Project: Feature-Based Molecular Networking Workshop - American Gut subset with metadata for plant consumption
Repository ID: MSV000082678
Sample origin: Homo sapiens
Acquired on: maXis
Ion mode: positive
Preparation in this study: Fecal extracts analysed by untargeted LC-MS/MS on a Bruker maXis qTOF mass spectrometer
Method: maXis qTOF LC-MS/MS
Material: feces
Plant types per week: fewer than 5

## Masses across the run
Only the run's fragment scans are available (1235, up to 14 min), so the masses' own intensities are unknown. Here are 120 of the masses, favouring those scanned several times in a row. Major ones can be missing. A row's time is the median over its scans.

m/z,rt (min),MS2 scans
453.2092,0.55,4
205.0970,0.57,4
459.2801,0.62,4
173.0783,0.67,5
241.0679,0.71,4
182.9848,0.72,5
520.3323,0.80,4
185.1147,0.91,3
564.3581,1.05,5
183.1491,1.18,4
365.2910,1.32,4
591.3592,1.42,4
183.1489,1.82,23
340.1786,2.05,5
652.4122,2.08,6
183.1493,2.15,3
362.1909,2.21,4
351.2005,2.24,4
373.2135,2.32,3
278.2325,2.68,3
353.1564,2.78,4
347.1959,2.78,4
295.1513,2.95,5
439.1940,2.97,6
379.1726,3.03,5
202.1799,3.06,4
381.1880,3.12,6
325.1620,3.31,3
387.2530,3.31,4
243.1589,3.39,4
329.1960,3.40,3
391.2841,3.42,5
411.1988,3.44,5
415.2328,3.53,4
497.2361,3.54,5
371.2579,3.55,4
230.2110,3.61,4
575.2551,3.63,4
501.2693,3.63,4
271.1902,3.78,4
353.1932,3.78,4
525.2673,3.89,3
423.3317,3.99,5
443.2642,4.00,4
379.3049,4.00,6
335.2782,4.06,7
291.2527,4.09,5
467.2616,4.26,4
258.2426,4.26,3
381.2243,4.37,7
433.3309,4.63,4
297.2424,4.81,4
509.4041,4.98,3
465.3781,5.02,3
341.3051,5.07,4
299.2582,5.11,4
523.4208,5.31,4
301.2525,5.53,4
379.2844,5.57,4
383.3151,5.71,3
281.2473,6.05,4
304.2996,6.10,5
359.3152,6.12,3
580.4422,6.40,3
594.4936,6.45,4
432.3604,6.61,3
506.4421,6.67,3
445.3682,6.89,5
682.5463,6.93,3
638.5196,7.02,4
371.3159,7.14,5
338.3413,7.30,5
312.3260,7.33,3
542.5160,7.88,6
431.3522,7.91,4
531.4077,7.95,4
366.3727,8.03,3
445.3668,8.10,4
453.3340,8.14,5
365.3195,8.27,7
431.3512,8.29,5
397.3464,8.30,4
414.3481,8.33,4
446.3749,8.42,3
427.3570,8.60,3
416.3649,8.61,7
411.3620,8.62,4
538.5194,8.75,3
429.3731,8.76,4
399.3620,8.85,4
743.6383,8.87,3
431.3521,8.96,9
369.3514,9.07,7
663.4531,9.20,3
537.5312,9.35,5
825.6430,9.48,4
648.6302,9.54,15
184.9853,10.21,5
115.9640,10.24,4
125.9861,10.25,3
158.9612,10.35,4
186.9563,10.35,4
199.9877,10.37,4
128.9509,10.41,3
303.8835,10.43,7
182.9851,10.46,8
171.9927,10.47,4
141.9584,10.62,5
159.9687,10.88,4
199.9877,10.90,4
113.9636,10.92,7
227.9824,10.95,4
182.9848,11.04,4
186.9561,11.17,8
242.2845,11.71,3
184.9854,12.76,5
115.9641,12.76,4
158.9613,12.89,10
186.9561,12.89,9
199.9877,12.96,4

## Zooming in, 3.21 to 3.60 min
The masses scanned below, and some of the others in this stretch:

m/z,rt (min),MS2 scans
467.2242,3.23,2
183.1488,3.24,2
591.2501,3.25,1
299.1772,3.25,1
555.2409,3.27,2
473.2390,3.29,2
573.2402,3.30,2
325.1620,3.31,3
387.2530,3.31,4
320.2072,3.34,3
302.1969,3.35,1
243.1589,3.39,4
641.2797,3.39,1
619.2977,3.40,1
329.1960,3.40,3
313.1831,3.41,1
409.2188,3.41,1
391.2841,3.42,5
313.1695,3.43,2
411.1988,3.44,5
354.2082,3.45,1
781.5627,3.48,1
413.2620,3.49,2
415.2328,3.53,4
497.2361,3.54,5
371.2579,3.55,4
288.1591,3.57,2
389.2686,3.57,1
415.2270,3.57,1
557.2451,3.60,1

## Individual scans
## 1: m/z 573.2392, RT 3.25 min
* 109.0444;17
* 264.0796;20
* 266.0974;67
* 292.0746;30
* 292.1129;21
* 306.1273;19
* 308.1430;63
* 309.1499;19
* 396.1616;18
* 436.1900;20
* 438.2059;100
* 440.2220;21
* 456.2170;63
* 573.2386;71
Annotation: C33H34FN2O6+; most likely C33H33FN2O6 as [M+H]+. No structure assigned. Confidence 0.79. Likely class: Pyrroles.
Peak assignments:
- 573.2386: C33H34FN2O6+ (precursor)
- 436.1900: C29H26NO3+
- 396.1616: C23H23FNO4+
- 309.1499: C17H22FO4+
- 308.1430: C23H18N+
- 306.1273: C23H16N+
- 264.0796: C14H13FO4+•
- 109.0444: C7H6F+

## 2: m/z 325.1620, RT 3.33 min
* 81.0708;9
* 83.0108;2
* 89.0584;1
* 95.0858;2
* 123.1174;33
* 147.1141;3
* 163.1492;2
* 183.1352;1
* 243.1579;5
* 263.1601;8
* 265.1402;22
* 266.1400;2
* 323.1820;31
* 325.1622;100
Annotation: C15H26NaO6+; most likely C15H26O6 as [M+Na]+. No structure assigned. Confidence 0.97.
Peak assignments:
- 325.1622: C15H26NaO6+ (precursor)
- 265.1402: C13H22NaO4+ loss of C2H4O2
- 183.1352: C9H20NaO2+
- 123.1174: C9H15+
- 95.0858: C7H11+
- 83.0108: C2H4NaO2+
- 81.0708: C6H9+
Candidates for C15H26O6 [M+Na]+, with the chance of each:
- 2,2-bis(acetyloxymethyl)heptyl acetate, CCCCCC(COC(C)=O)(COC(C)=O)COC(C)=O, p=0.08
- (3,6-diacetyloxy-2,4-dimethylheptyl) acetate, CC(=O)OCC(C)C(OC(C)=O)C(C)CC(C)OC(C)=O, p=0.08
- something else, p=0.84

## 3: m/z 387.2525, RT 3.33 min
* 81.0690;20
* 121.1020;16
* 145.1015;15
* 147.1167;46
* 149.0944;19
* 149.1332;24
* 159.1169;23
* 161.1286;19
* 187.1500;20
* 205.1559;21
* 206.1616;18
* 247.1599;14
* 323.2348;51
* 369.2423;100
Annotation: Composition C24H35O4+; not identified further. Confidence 1.00.
Peak assignments:
- 369.2423: C24H33O3+ loss of H2O
- 159.1169: C12H15+
- 149.1332: C11H17+
- 147.1167: C11H15+
- 145.1015: C11H13+
- 121.1020: C9H13+
- 81.0690: C6H9+
Candidates for C24H34O4 [M+H]+, with the chance of each:
- Bufalin, CC12CCC(O)CC1CCC1C2CCC2(C)C(c3ccc(=O)oc3)CCC12O, p=0.10
- CC12CCC(O)CC1CCC1C2CCC2(C)C3CCC12OC=C3C=CC(=O)O, p=0.09
- 3,12-Dioxo-5beta-chol-14-en-24-oic Acid, CC(CCC(=O)O)C1CC=C2C3CCC4CC(=O)CCC4(C)C3CC(=O)C21C, p=0.06
- CC12CCC(O)CC1CCC1C2CCC2(C)C1CC(O)C2c1ccc(=O)oc1, p=0.06
- something else, p=0.69

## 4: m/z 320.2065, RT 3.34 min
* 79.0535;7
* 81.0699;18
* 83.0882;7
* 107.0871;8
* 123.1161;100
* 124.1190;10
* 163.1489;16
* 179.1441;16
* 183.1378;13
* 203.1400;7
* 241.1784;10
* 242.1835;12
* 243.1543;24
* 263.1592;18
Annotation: Comes out with scan 2, and together they fit one molecule, C15H26O6, as [M+Na]+ there and [M+NH4]+ here. So this ion is probably C15H30NO6+.
Peak assignments:
- 183.1378: C11H19O2+
- 163.1489: C12H19+
- 123.1161: C9H15+
- 81.0699: C6H9+
- 79.0535: C6H7+

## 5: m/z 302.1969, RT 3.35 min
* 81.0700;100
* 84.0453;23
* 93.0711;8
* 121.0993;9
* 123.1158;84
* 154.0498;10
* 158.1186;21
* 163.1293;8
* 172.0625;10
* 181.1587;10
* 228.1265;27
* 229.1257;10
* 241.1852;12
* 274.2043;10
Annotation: Low-mass fragments fit 81.0700 C6H9+.

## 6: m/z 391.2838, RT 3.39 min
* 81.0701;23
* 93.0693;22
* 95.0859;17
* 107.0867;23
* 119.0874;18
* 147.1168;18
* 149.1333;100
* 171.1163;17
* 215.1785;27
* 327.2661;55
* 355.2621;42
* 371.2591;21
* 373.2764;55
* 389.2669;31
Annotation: C24H39O4+; most likely C24H38O4 as [M+H]+. No structure assigned. Confidence 0.80. Likely class: Steroids and steroid derivatives.
Peak assignments:
- 355.2621: C24H35O2+ loss of 2 H2O
- 215.1785: C16H23+
- 171.1163: C13H15+
- 149.1333: C11H17+
- 147.1168: C11H15+
- 95.0859: C7H11+
- 93.0693: C7H9+
- 81.0701: C6H9+

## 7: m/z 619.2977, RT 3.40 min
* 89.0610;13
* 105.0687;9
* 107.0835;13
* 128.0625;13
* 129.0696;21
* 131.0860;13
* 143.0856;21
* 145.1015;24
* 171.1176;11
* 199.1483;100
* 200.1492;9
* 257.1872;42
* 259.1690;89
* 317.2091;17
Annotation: Low-mass fragments fit 145.1015 C11H13+, 143.0856 C11H11+, 131.0860 C10H11+, 129.0696 C10H9+.

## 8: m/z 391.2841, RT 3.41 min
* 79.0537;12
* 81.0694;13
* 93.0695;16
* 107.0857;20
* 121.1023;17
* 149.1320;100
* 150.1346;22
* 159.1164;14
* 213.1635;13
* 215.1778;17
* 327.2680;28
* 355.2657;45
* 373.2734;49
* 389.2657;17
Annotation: C24H39O4+; most likely C24H38O4 as [M+H]+. No structure assigned. Confidence 0.93. Likely class: Steroids and steroid derivatives.
Peak assignments:
- 373.2734: C24H37O3+ loss of H2O
- 327.2680: C23H35O+ loss of CH2O2 + H2O
- 213.1635: C16H21+
- 159.1164: C12H15+
- 149.1320: C11H17+
- 107.0857: C8H11+
- 93.0695: C7H9+
- 81.0694: C6H9+
- 79.0537: C6H7+
Candidates for C24H38O4 [M+H]+, with the chance of each:
- 12-Ketolithocholic acid, CC(CCC(=O)O)C1CCC2C3CCC4CC(O)CCC4(C)C3CC(=O)C12C, p=0.20
- 3beta-Hydroxy-11-oxo-5beta-cholan-24-oic Acid, CC(CCC(=O)O)C1CCC2C3CCC4CC(O)CCC4(C)C3C(=O)CC12C, p=0.06
- 3a,7k-chenodeoxy-cholic-acid, CC(CCC(=O)O)C1CCC2C3C(=O)CC4CC(O)CCC4(C)C3CCC12C, p=0.06
- 7beta-Hydroxy-12-oxo-5beta-cholan-24-oic Acid, CC(CCC(=O)O)C1CCC2C3C(O)CC4CCCCC4(C)C3CC(=O)C12C, p=0.03
- something else, p=0.65

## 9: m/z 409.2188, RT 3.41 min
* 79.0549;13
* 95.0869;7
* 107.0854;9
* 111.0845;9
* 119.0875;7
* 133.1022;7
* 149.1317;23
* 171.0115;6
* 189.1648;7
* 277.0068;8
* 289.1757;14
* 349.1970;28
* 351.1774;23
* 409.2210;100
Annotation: Ion formula probably C20H34NaO7+.

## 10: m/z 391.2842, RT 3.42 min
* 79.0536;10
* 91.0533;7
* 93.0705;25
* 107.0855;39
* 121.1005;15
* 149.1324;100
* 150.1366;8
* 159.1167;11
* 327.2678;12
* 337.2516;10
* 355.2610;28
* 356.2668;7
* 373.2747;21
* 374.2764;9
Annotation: C24H39O4+; most likely C24H38O4 as [M+H]+. No structure assigned. Confidence 0.93. Likely class: Steroids and steroid derivatives.
Peak assignments:
- 373.2747: C24H37O3+ loss of H2O
- 337.2516: C24H33O+ loss of 3 H2O
- 327.2678: C23H35O+ loss of CH2O2 + H2O
- 159.1167: C12H15+
- 149.1324: C11H17+
- 121.1005: C9H13+
- 107.0855: C8H11+
- 93.0705: C7H9+
- 91.0533: C7H7+
- 79.0536: C6H7+
Candidates for C24H38O4 [M+H]+, with the chance of each:
- 12-Ketolithocholic acid, CC(CCC(=O)O)C1CCC2C3CCC4CC(O)CCC4(C)C3CC(=O)C12C, p=0.20
- 3beta-Hydroxy-11-oxo-5beta-cholan-24-oic Acid, CC(CCC(=O)O)C1CCC2C3CCC4CC(O)CCC4(C)C3C(=O)CC12C, p=0.06
- 3a,7k-chenodeoxy-cholic-acid, CC(CCC(=O)O)C1CCC2C3C(=O)CC4CC(O)CCC4(C)C3CCC12C, p=0.06
- 7beta-Hydroxy-12-oxo-5beta-cholan-24-oic Acid, CC(CCC(=O)O)C1CCC2C3C(O)CC4CCCCC4(C)C3CC(=O)C12C, p=0.03
- something else, p=0.65

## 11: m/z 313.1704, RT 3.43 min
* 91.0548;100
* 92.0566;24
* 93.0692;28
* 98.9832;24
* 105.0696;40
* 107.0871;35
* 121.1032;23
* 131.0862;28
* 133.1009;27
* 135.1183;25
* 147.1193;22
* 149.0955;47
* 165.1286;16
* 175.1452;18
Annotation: Low-mass fragments fit 133.1009 C10H13+, 105.0696 C8H9+.

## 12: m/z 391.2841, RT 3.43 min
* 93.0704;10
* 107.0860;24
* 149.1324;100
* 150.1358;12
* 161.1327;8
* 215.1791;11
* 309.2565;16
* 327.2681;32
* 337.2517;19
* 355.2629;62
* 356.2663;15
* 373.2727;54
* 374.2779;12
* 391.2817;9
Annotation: Composition C24H39O4+; not identified further. Confidence 1.00. Likely class: Steroids and steroid derivatives.
Peak assignments:
- 391.2817: C24H39O4+ (precursor)
- 373.2727: C24H37O3+ loss of H2O
- 355.2629: C24H35O2+ loss of 2 H2O
- 337.2517: C24H33O+ loss of 3 H2O
- 327.2681: C23H35O+ loss of CH2O2 + H2O
- 309.2565: C23H33+
- 215.1791: C16H23+
- 161.1327: C12H17+
- 149.1324: C11H17+
- 107.0860: C8H11+
- 93.0704: C7H9+

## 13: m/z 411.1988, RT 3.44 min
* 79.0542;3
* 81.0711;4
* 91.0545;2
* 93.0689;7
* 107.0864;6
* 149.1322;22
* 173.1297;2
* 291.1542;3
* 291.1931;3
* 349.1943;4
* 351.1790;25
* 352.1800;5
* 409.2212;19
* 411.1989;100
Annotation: C19H32NaO8+; most likely C19H32O8 as [M+Na]+. No structure assigned. Confidence 0.95. Likely class: Carboxylic acids and derivatives.
Peak assignments:
- 411.1989: C19H32NaO8+ (precursor)
- 351.1790: C17H28NaO6+ loss of C2H4O2
- 291.1931: C16H28NaO3+
- 149.1322: C11H17+
- 107.0864: C8H11+
- 93.0689: C7H9+
- 91.0545: C7H7+
- 79.0542: C6H7+

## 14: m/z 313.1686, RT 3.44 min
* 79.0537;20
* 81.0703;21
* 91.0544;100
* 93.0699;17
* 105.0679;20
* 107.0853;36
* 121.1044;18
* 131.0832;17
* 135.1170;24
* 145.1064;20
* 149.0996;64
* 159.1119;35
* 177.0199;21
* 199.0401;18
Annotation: Low-mass fragments fit 135.1170 C10H15+, 107.0853 C8H11+, 93.0699 C7H9+, 91.0544 C7H7+, 81.0703 C6H9+, 79.0537 C6H7+. Possible markers: 91.0544 (benzyl or tropylium).

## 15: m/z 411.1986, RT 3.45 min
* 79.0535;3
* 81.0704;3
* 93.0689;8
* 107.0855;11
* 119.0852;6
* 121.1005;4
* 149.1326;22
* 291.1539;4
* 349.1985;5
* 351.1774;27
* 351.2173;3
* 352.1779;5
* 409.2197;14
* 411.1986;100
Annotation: C19H32NaO8+; most likely C19H32O8 as [M+Na]+. No structure assigned. Confidence 0.95. Likely class: Carboxylic acids and derivatives.
Peak assignments:
- 411.1986: C19H32NaO8+ (precursor)
- 351.1774: C17H28NaO6+ loss of C2H4O2
- 349.1985: C18H30NaO5+ loss of CH2O3
- 149.1326: C11H17+
- 121.1005: C9H13+
- 119.0852: C9H11+
- 107.0855: C8H11+
- 93.0689: C7H9+
- 81.0704: C6H9+
- 79.0535: C6H7+

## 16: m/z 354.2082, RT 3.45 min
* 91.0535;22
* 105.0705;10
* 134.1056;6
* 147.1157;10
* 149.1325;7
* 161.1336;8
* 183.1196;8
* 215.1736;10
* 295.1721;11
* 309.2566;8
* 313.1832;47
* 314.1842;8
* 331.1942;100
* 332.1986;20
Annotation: Low-mass fragments fit 149.1325 C11H17+, 105.0705 C8H9+.

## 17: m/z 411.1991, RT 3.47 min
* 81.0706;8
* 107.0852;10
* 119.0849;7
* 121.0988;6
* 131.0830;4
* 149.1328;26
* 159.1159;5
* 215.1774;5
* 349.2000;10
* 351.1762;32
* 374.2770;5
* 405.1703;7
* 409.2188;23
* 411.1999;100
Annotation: Ion formula probably C19H32NaO8+. Confidence 0.54.
Peak assignments:
- 411.1999: C19H32NaO8+ (precursor)
- 159.1159: C12H15+
- 149.1328: C11H17+
- 119.0849: C9H11+
- 107.0852: C8H11+
- 81.0706: C6H9+

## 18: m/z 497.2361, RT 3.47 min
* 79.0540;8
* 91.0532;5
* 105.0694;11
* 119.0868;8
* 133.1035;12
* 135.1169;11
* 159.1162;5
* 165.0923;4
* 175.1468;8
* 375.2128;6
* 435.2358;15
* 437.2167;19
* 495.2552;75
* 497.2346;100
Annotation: Ion formula probably C23H38NaO10+.

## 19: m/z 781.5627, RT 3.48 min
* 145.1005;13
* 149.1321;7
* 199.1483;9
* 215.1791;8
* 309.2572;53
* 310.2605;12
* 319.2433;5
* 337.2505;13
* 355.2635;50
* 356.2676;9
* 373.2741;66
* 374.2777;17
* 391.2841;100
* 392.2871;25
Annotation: Elutes with scan 6, and together they fit one molecule, C24H38O4, as [M+H]+ there and [2M+H]+ here. So this ion is probably C48H77O8+.
Peak assignments:
- 391.2841: C24H39O4+
- 373.2741: C24H37O3+
- 355.2635: C24H35O2+
- 309.2572: C23H33+
- 215.1791: C16H23+
- 199.1483: C15H19+
- 149.1321: C11H17+
- 145.1005: C11H13+

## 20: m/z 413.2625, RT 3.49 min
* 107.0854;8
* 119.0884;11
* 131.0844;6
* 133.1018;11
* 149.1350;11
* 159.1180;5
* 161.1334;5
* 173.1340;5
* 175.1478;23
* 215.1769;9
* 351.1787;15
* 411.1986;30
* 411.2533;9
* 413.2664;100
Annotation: Low-mass fragments fit 133.1018 C10H13+, 107.0854 C8H11+.

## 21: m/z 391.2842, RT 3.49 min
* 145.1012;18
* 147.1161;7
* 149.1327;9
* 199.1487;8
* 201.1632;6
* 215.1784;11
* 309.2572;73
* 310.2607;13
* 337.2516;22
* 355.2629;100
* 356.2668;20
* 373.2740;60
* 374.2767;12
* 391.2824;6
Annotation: C24H38O4, seen as [M+H]+. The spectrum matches 12-Ketolithocholic acid, CC(CCC(=O)O)C1CCC2C3CCC4CC(O)CCC4(C)C3CC(=O)C12C (MSI level 2).
Peak assignments:
- 391.2824: C24H39O4+ (precursor)
- 373.2740: C24H37O3+ loss of H2O
- 355.2629: C24H35O2+ loss of 2 H2O
- 337.2516: C24H33O+ loss of 3 H2O
- 309.2572: C23H33+
- 201.1632: C15H21+
- 199.1487: C15H19+
- 149.1327: C11H17+
- 147.1161: C11H15+
- 145.1012: C11H13+

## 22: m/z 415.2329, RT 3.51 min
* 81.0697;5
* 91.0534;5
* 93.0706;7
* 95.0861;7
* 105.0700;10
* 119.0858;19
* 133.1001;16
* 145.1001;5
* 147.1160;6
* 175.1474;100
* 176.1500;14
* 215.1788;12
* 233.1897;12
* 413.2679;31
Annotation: C21H35O8+; most likely C21H34O8 as [M+H]+. No structure assigned. Confidence 0.86.
Peak assignments:
- 233.1897: C16H25O+
- 215.1788: C16H23+
- 175.1474: C13H19+
- 147.1160: C11H15+
- 119.0858: C9H11+
- 105.0700: C8H9+
- 95.0861: C7H11+
- 93.0706: C7H9+
- 91.0534: C7H7+
- 81.0697: C6H9+

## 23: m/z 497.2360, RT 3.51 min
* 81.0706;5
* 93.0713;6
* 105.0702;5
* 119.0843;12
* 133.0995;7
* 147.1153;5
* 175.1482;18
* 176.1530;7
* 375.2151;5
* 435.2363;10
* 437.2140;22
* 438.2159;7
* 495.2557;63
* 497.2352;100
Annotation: Ion formula probably C23H38NaO10+.

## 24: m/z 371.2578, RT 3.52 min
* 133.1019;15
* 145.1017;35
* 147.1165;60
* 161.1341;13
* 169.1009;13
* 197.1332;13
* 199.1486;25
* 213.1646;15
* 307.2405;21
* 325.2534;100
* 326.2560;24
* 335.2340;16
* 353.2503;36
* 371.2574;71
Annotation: Composition C24H35O3+; not identified further. Confidence 1.00. Likely class: Steroids and steroid derivatives.
Peak assignments:
- 371.2574: C24H35O3+ (precursor)
- 325.2534: C23H33O+ loss of CH2O2
- 213.1646: C16H21+
- 199.1486: C15H19+
- 197.1332: C15H17+
- 169.1009: C13H13+
- 147.1165: C11H15+
- 145.1017: C11H13+
- 133.1019: C10H13+
Candidates, with the chance of each:
- 3,12-Diketocholanic acid, CC(CCC(=O)O)C1CCC2C3CCC4CC(=O)CCC4(C)C3CC(=O)C12C as [M+H-H2O]+, p=0.38
- 3-alpha-7-beta-12-keto, CC(CCC(=O)O)C1CCC2C3C(O)CC4CC(O)CCC4(C)C3CC(=O)C12C as [M+H-2H2O]+, p=0.03
- something else, p=0.59

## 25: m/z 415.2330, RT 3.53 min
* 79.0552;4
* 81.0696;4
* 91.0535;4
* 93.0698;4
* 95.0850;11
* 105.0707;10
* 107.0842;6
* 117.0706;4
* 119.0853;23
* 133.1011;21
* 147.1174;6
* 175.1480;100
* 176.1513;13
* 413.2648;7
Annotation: C21H35O8+; most likely C21H34O8 as [M+H]+. No structure assigned. Confidence 0.89.
Peak assignments:
- 175.1480: C13H19+
- 147.1174: C11H15+
- 133.1011: C10H13+
- 119.0853: C9H11+
- 117.0706: C9H9+
- 105.0707: C8H9+
- 95.0850: C7H11+
- 93.0698: C7H9+
- 91.0535: C7H7+
- 79.0552: C6H7+
Candidates for C21H34O8 [M+H]+, with the chance of each:
- CC(=O)OC(C)C=CC1=C(C)CC(OC2OC(CO)C(O)C(O)C2O)CC1(C)C (in silico), p=0.11
- something else, p=0.89

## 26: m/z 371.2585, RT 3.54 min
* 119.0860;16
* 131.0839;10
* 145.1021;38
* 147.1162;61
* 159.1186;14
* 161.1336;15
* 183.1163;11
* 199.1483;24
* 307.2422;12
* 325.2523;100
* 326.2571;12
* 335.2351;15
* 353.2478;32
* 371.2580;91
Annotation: Composition C24H35O3+; not identified further. Confidence 1.00.
Peak assignments:
- 371.2580: C24H35O3+ (precursor)
- 353.2478: C24H33O2+ loss of H2O
- 325.2523: C23H33O+ loss of CH2O2
- 307.2422: C23H31+ loss of CH2O2 + H2O
- 199.1483: C15H19+
- 183.1163: C14H15+
- 147.1162: C11H15+
- 145.1021: C11H13+
- 119.0860: C9H11+
Candidates, with the chance of each:
- 3,12-Diketocholanic acid, CC(CCC(=O)O)C1CCC2C3CCC4CC(=O)CCC4(C)C3CC(=O)C12C as [M+H-H2O]+, p=0.38
- 3-alpha-7-beta-12-keto, CC(CCC(=O)O)C1CCC2C3C(O)CC4CC(O)CCC4(C)C3CC(=O)C12C as [M+H-2H2O]+, p=0.03
- something else, p=0.59

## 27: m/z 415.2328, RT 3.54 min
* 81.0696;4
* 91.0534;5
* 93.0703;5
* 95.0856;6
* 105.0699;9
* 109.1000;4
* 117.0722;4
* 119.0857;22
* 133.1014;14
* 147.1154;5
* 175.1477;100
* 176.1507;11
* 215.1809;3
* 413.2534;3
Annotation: C21H35O8+; most likely C21H34O8 as [M+H]+. No structure assigned. Confidence 0.90.
Peak assignments:
- 175.1477: C13H19+
- 133.1014: C10H13+
- 119.0857: C9H11+
- 105.0699: C8H9+
- 95.0856: C7H11+
- 93.0703: C7H9+
- 91.0534: C7H7+
- 81.0696: C6H9+
Candidates for C21H34O8 [M+H]+, with the chance of each:
- CC(=O)OC(C)C=CC1=C(C)CC(OC2OC(CO)C(O)C(O)C2O)CC1(C)C (in silico), p=0.11
- something else, p=0.89

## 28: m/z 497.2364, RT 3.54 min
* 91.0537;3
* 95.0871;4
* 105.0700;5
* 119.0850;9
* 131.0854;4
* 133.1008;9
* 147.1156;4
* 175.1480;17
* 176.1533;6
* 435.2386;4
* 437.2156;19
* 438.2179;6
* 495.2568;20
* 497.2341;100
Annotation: Ion formula probably C23H38NaO10+. Confidence 0.68.
Peak assignments:
- 497.2341: C23H38NaO10+ (precursor)
- 437.2156: C21H34NaO8+ loss of C2H4O2
- 175.1480: C13H19+
- 133.1008: C10H13+
- 131.0854: C10H11+
- 119.0850: C9H11+
- 105.0700: C8H9+
- 91.0537: C7H7+

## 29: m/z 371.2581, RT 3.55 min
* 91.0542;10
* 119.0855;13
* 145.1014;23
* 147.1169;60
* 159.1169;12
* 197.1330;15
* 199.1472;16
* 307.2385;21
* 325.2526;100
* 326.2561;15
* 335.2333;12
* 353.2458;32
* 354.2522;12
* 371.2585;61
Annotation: Composition C24H35O3+; not identified further. Confidence 1.00. Likely class: Steroids and steroid derivatives.
Peak assignments:
- 371.2585: C24H35O3+ (precursor)
- 325.2526: C23H33O+ loss of CH2O2
- 199.1472: C15H19+
- 197.1330: C15H17+
- 159.1169: C12H15+
- 147.1169: C11H15+
- 145.1014: C11H13+
- 119.0855: C9H11+
- 91.0542: C7H7+
Candidates, with the chance of each:
- 3,12-Diketocholanic acid, CC(CCC(=O)O)C1CCC2C3CCC4CC(=O)CCC4(C)C3CC(=O)C12C as [M+H-H2O]+, p=0.38
- 3-alpha-7-beta-12-keto, CC(CCC(=O)O)C1CCC2C3C(O)CC4CC(O)CCC4(C)C3CC(=O)C12C as [M+H-2H2O]+, p=0.03
- something else, p=0.59

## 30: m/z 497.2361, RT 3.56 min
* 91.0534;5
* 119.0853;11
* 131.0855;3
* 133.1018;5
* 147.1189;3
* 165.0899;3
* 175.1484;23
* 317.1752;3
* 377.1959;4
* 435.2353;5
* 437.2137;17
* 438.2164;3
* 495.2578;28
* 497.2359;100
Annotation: Ion formula probably C23H38NaO10+. Confidence 0.68.
Peak assignments:
- 497.2359: C23H38NaO10+ (precursor)
- 437.2137: C21H34NaO8+ loss of C2H4O2
- 435.2353: C22H36NaO7+ loss of CH2O3
- 377.1959: C21H29O6+
- 175.1484: C13H19+
- 133.1018: C10H13+
- 131.0855: C10H11+
- 119.0853: C9H11+
- 91.0534: C7H7+

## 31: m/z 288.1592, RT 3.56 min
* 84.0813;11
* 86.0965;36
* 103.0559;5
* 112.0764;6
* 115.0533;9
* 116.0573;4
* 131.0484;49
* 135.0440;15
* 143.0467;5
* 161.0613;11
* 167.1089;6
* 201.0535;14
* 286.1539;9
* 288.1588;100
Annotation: Low-mass fragments fit 86.0965 C5H12N+, 84.0813 C5H10N+. Possible markers: 86.0965 (leucine or isoleucine immonium), 84.0813 (lysine or pipecolate immonium).

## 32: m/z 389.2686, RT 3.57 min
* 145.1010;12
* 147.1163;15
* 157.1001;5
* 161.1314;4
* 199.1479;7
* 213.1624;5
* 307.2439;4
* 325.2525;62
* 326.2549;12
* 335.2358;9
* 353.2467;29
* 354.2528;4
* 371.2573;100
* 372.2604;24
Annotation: Tentatively 3,12-Diketocholanic acid, CC(CCC(=O)O)C1CCC2C3CCC4CC(=O)CCC4(C)C3CC(=O)C12C or a related isomer (C24H36O4, [M+H]+). Confidence 0.51. Likely class: Steroids and steroid derivatives.
Peak assignments:
- 371.2573: C24H35O3+ loss of H2O
- 353.2467: C24H33O2+ loss of 2 H2O
- 335.2358: C24H31O+ loss of 3 H2O
- 325.2525: C23H33O+ loss of CH2O2 + H2O
- 199.1479: C15H19+
- 147.1163: C11H15+
- 145.1010: C11H13+
Candidates for C24H36O4 [M+H]+, with the chance of each:
- 3,12-Diketocholanic acid, CC(CCC(=O)O)C1CCC2C3CCC4CC(=O)CCC4(C)C3CC(=O)C12C, p=0.32
- 7,12-Dioxo-5beta-cholan-24-oic acid, CC(CCC(=O)O)C1CCC2C3C(=O)CC4CCCCC4(C)C3CC(=O)C12C, p=0.05
- something else, p=0.63

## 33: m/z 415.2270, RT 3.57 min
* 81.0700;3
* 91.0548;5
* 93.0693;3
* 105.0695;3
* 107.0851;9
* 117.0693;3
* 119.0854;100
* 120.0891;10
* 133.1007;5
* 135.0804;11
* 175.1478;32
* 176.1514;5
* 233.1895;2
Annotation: Low-mass fragments fit 135.0804 C9H11O+, 119.0854 C9H11+, 107.0851 C8H11+, 91.0548 C7H7+.

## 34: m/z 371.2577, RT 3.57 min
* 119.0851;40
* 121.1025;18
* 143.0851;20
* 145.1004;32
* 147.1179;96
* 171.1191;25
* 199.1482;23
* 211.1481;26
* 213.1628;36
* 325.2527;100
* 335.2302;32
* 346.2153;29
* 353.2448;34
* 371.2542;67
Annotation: Elutes with scan 32, and the two masses fit one molecule, C24H36O4, as [M+H]+ there and [M+H-H2O]+ here. From this scan alone: Losses from the precursor: CH2O2 to 325.2527. Low-mass fragments fit 143.0851 C11H11+, 119.0851 C9H11+.

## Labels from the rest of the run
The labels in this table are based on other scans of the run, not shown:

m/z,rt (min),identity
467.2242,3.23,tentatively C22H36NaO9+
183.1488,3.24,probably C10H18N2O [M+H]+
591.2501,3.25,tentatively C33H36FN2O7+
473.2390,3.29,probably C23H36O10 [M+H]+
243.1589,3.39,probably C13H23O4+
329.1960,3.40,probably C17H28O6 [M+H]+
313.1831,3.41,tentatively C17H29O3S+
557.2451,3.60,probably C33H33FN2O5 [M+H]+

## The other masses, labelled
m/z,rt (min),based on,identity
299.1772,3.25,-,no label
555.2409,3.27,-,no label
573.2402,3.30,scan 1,probably C33H33FN2O6 [M+H]+
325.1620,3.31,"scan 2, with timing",probably [M+Na]+ of the molecule that gives 320.2072 (C15H26O6)
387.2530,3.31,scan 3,C24H35O4+
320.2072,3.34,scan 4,probably C15H26O6 [M+NH4]+
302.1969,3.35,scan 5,no label
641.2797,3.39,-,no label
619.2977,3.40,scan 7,no label
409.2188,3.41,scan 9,tentatively C20H34NaO7+
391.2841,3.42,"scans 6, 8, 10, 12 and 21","putatively 12-Ketolithocholic acid, C24H38O4 [M+H]+"
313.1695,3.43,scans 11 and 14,no label
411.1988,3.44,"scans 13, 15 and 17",probably C19H32O8 [M+Na]+
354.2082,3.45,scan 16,no label
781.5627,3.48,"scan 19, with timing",probably [2M+H]+ of the molecule that gives 391.2841 (putatively 12-Ketolithocholic acid)
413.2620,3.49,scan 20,no label
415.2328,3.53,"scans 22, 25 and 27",probably C21H34O8 [M+H]+
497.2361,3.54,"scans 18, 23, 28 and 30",tentatively C23H38NaO10+
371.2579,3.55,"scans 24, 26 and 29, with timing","probably [M+H-H2O]+ of the molecule that gives 389.2686 (tentatively 3,12-Diketocholanic acid or an isomer)"
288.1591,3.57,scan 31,no label
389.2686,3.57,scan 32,"tentatively 3,12-Diketocholanic acid or an isomer, C24H36O4 [M+H]+"
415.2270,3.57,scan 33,no label

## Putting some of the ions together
- At 3.34 min, 2 masses probably come from one molecule, C15H26O6: 320.2072 [M+NH4]+ and 325.1620 [M+Na]+.
- At 3.42 min, 2 masses probably come from one molecule, putatively 12-Ketolithocholic acid (C24H38O4): 391.2841 [M+H]+ and 781.5627 [2M+H]+.
- At 3.57 min, 2 masses probably come from one molecule, tentatively 3,12-Diketocholanic acid or an isomer (C24H36O4): 389.2686 [M+H]+ and 371.2579 [M+H-H2O]+.